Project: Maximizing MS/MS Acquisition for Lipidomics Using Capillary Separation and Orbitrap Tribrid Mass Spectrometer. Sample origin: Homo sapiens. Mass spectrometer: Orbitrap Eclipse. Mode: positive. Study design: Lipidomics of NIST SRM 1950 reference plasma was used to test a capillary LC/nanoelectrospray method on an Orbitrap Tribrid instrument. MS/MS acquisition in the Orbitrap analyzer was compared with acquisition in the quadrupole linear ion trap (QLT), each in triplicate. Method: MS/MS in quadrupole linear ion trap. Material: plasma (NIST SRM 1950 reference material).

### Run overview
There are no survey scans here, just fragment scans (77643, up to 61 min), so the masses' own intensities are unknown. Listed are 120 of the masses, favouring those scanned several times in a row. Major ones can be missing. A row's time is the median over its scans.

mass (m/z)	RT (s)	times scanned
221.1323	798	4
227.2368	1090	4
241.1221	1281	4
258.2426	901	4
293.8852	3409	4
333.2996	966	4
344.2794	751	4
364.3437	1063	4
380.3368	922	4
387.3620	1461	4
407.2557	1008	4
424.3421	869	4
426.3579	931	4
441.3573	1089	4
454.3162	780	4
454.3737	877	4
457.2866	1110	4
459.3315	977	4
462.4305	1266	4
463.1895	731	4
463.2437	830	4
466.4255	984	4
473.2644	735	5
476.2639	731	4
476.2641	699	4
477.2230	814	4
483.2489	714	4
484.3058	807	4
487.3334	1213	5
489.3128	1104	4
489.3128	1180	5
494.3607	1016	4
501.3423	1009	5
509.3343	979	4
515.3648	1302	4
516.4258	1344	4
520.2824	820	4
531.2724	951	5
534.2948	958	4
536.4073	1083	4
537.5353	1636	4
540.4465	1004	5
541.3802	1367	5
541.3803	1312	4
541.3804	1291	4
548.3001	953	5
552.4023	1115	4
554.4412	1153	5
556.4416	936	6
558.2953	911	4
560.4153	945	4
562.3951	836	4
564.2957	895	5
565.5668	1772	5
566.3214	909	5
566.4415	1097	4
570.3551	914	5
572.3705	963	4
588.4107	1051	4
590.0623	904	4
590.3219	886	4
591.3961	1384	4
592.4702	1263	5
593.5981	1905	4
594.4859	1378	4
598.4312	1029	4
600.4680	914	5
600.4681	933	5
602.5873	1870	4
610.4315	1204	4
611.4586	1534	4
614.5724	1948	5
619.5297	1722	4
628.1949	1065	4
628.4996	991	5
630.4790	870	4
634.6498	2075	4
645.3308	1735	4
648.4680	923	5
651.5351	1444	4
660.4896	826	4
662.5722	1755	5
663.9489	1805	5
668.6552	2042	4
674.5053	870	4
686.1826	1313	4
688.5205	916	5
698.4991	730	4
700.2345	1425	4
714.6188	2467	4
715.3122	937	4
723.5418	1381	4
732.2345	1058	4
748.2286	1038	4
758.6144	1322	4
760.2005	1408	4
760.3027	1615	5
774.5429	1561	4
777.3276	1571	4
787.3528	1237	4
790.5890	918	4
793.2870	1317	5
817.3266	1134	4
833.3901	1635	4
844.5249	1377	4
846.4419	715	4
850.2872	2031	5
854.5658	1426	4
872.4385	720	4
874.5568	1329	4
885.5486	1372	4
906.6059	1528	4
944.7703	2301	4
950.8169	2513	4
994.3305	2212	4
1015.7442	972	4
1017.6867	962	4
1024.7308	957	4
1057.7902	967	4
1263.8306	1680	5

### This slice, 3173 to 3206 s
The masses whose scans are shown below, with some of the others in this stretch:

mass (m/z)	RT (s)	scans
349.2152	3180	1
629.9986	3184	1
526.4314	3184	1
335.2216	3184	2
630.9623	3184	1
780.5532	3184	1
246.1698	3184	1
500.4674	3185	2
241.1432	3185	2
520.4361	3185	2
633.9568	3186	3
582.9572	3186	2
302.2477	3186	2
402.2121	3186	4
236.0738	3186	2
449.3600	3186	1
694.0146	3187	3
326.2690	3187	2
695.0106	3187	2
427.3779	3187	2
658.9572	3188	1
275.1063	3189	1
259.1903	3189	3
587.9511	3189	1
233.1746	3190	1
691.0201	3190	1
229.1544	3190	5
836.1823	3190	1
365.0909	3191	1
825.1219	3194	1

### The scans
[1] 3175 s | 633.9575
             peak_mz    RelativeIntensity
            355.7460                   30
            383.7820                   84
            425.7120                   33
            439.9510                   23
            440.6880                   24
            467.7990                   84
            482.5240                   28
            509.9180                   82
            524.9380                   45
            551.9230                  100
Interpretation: Reads as inorganic or metal-containing ion. Confidence 0.65.

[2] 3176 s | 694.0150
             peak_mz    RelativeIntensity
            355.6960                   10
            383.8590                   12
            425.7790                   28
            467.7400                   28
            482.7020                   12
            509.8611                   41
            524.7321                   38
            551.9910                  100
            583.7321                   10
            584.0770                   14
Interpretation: Reads as inorganic or metal-containing ion. Confidence 0.65.

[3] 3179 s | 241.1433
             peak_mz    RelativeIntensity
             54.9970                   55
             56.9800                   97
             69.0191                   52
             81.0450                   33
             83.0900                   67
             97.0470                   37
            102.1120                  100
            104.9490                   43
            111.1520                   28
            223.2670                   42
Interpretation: Unassigned.

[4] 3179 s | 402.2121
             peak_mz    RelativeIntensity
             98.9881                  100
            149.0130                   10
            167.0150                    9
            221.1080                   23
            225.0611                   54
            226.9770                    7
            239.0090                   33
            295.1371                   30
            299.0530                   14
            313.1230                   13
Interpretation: Reads as siloxane background ion. A better scan would help confirm this. Confidence 0.93.

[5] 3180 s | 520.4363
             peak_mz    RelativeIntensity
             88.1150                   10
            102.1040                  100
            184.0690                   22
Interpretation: Best ion formula, uncertain: C32H58NO4+. Confidence 0.54.

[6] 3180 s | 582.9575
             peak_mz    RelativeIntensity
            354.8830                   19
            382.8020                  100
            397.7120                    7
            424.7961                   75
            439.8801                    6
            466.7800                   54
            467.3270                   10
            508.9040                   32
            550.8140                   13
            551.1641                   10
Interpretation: Reads as inorganic or metal-containing ion. Confidence 0.65.

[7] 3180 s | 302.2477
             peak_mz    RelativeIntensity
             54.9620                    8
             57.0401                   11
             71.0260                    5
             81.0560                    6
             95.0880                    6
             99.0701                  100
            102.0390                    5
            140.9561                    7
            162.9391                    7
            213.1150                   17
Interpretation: Best ion formula, uncertain: C20H32NO+. Some main peaks are unassigned, so the spectrum may be mixed.

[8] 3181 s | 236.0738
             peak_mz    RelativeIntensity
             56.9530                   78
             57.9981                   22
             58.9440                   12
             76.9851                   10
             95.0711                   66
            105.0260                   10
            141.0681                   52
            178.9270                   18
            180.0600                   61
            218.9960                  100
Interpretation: Best ion formula, uncertain: C12H14NO2S+. A better scan would help confirm this. Some main peaks are unassigned, so the spectrum may be mixed.

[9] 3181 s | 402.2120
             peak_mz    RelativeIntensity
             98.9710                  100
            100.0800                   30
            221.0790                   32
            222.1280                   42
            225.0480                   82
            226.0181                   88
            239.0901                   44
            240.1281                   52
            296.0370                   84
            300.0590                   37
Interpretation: Reads as siloxane background ion. A better scan would help confirm this. Confidence 0.93.

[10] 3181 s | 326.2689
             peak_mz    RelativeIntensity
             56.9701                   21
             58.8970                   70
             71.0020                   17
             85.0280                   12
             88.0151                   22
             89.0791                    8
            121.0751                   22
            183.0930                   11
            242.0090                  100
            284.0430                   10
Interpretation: Best ion formula, uncertain: C19H36NO3+. Some main peaks are unassigned, so the spectrum may be mixed.

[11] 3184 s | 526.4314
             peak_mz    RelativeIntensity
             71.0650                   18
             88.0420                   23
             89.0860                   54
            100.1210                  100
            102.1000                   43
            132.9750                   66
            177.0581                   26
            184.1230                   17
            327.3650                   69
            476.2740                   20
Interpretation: No confident match or formula.

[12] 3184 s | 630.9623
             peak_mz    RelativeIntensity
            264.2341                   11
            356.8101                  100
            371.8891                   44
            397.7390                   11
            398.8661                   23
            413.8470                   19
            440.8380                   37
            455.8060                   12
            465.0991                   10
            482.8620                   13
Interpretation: Reads as inorganic or metal-containing ion. Confidence 0.65.

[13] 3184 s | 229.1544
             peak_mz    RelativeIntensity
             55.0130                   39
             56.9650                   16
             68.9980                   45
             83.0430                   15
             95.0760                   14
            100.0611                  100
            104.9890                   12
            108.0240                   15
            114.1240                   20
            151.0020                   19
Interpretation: Best ion formula, uncertain: C11H21N2O3+. A better scan would help confirm this. Some main peaks are unassigned, so the spectrum may be mixed.

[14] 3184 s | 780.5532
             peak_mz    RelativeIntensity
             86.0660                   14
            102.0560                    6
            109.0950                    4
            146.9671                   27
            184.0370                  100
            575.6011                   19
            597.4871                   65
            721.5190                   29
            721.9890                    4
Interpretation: A weak lead: PC 36:5, C44H79NO8P, [M]+. Confidence 0.64.
Peak assignments:
597.4871 = C39H65O4+
184.0370 = C4H11NO5P+

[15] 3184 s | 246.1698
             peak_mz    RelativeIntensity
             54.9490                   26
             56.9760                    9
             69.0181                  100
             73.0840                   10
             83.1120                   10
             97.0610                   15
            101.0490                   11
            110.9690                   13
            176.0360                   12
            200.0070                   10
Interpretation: Best ion formula, uncertain: C12H24NO4+.

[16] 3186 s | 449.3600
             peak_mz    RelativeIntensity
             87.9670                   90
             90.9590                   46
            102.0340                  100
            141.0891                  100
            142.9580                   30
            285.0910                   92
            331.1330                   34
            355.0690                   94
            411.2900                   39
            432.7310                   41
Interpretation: Composition C26H50NaO4+; not identified further. This ion alone may not settle the call. Some main peaks are unassigned, so the spectrum may be mixed.

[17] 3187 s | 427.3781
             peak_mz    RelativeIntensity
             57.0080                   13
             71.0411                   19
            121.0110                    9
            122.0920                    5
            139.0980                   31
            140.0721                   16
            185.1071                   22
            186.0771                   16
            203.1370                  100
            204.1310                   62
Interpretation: Composition C26H51O4+; not identified further. A better scan would help confirm this. Some main peaks are unassigned, so the spectrum may be mixed.

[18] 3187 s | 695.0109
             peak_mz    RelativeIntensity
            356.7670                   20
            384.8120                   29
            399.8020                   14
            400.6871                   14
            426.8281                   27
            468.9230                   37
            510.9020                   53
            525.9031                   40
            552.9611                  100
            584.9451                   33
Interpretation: Reads as inorganic or metal-containing ion. Confidence 0.65.

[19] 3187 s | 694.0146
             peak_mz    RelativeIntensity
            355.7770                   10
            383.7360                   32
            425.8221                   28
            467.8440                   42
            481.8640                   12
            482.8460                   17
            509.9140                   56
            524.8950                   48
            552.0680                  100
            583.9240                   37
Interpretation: Reads as inorganic or metal-containing ion. Confidence 0.65.

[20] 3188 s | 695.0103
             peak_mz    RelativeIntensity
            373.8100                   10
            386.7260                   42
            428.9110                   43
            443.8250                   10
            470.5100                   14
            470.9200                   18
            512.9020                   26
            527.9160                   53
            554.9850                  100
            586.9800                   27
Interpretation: Reads as inorganic or metal-containing ion. Confidence 0.65.

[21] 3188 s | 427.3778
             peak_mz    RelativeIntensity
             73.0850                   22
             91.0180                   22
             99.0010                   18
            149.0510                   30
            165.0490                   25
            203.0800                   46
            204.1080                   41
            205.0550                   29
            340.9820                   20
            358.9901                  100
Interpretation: Best ion formula, uncertain: C26H51O4+. Some main peaks are unassigned, so the spectrum may be mixed.

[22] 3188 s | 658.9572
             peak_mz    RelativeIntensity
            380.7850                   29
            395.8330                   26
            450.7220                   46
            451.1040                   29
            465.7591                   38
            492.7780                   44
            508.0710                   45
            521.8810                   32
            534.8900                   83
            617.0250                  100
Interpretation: Reads as inorganic or metal-containing ion. Confidence 0.65.

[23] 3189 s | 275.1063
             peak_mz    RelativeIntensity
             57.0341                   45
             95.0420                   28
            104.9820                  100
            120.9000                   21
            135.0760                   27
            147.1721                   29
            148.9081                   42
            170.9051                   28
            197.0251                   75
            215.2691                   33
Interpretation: Precursor loses C6H12O6 to 95.0420.

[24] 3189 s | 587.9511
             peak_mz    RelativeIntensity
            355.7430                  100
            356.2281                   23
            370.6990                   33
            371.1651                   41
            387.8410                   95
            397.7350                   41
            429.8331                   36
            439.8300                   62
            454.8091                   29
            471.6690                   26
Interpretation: Reads as inorganic or metal-containing ion. Confidence 0.65.

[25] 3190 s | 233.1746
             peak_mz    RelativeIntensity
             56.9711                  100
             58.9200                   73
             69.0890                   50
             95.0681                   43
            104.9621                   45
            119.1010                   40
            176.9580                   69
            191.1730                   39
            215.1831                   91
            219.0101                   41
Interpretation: Not annotated.

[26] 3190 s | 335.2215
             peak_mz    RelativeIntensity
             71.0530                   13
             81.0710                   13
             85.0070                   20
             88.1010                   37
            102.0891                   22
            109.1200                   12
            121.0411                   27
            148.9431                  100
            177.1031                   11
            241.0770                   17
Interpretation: Best ion formula, uncertain: C20H31O4+.

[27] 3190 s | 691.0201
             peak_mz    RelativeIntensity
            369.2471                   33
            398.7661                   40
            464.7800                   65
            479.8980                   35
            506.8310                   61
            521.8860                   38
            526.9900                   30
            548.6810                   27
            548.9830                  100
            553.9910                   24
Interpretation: Reads as inorganic or metal-containing ion. Confidence 0.65.

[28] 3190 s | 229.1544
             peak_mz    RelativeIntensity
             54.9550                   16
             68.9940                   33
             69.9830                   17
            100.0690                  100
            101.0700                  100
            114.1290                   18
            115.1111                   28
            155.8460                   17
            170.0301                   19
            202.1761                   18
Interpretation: Best ion formula, uncertain: C11H21N2O3+. A better scan would help confirm this. Some main peaks are unassigned, so the spectrum may be mixed.

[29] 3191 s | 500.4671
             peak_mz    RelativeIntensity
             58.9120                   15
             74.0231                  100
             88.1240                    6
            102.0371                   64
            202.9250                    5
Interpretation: Best ion formula, uncertain: C30H62NO4+. Confidence 0.54.
Peak assignments:
74.0231 = C2H4NO2+

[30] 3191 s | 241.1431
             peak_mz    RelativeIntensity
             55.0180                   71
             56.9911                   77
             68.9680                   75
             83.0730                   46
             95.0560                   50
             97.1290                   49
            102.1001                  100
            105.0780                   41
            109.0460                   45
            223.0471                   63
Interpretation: No annotation.

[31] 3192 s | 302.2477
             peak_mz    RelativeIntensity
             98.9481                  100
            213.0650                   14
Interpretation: Best ion formula, uncertain: C20H32NO+. Some main peaks are unassigned, so the spectrum may be mixed.

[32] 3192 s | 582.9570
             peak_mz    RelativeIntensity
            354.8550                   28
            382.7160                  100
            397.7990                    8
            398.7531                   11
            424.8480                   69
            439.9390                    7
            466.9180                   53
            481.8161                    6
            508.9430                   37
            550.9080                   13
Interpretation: Reads as inorganic or metal-containing ion. Confidence 0.65.

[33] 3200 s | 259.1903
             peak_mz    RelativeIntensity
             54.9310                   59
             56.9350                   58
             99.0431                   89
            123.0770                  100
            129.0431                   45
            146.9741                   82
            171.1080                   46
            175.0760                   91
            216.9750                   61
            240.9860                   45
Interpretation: Best ion formula, uncertain: C14H27O4+. Some main peaks are unassigned, so the spectrum may be mixed.

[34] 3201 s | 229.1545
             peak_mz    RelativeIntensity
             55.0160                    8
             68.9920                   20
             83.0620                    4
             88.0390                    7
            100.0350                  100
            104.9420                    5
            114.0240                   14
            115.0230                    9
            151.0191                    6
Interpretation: Best ion formula, uncertain: C11H21N2O3+. A better scan would help confirm this. Some main peaks are unassigned, so the spectrum may be mixed.

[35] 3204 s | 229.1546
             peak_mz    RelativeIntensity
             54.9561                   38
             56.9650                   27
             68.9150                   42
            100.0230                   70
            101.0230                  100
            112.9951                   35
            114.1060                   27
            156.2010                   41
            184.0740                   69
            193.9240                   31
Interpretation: No annotation.

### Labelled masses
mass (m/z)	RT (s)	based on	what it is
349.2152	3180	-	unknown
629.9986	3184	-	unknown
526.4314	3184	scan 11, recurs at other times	unknown (perhaps background, or a peak's tail)
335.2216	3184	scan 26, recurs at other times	tentatively C20H31O4+ (perhaps background, or a peak's tail)
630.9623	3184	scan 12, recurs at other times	probably an inorganic or metal-containing ion (perhaps background, or a peak's tail)
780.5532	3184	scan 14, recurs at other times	tentatively PC 36:5, C44H79NO8P [M]+ (perhaps background, or a peak's tail)
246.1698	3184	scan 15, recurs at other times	tentatively C12H24NO4+ (perhaps background, or a peak's tail)
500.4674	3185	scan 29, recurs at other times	tentatively C30H62NO4+ (perhaps background, or a peak's tail)
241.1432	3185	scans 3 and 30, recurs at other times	unknown (perhaps background, or a peak's tail)
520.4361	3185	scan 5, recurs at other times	tentatively C32H58NO4+ (perhaps background, or a peak's tail)
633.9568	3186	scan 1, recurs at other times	probably an inorganic or metal-containing ion (perhaps background, or a peak's tail)
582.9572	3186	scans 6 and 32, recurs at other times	probably an inorganic or metal-containing ion (perhaps background, or a peak's tail)
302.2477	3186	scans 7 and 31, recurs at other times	tentatively C20H32NO+ (the spectrum may be mixed) (perhaps background, or a peak's tail)
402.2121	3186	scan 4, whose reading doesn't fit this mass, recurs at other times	unknown (perhaps background, or a peak's tail)
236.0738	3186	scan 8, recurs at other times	tentatively C12H14NO2S+ (the spectrum may be mixed) (perhaps background, or a peak's tail)
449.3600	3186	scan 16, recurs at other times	probably C26H50NaO4+ (the spectrum may be mixed) (perhaps background, or a peak's tail)
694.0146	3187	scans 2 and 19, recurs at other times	probably an inorganic or metal-containing ion (perhaps background, or a peak's tail)
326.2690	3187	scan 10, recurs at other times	tentatively C19H36NO3+ (the spectrum may be mixed) (perhaps background, or a peak's tail)
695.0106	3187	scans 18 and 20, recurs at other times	probably an inorganic or metal-containing ion (perhaps background, or a peak's tail)
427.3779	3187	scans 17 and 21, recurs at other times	probably C26H51O4+ (the spectrum may be mixed) (perhaps background, or a peak's tail)
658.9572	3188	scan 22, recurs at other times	probably an inorganic or metal-containing ion (perhaps background, or a peak's tail)
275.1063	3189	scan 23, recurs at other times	unknown (perhaps background, or a peak's tail)
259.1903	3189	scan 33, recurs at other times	tentatively C14H27O4+ (the spectrum may be mixed) (perhaps background, or a peak's tail)
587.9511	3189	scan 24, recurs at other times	probably an inorganic or metal-containing ion (perhaps background, or a peak's tail)
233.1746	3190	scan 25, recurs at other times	unknown (perhaps background, or a peak's tail)
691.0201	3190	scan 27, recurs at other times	probably an inorganic or metal-containing ion (perhaps background, or a peak's tail)
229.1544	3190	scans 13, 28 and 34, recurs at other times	tentatively C11H21N2O3+ (the spectrum may be mixed) (perhaps background, or a peak's tail)
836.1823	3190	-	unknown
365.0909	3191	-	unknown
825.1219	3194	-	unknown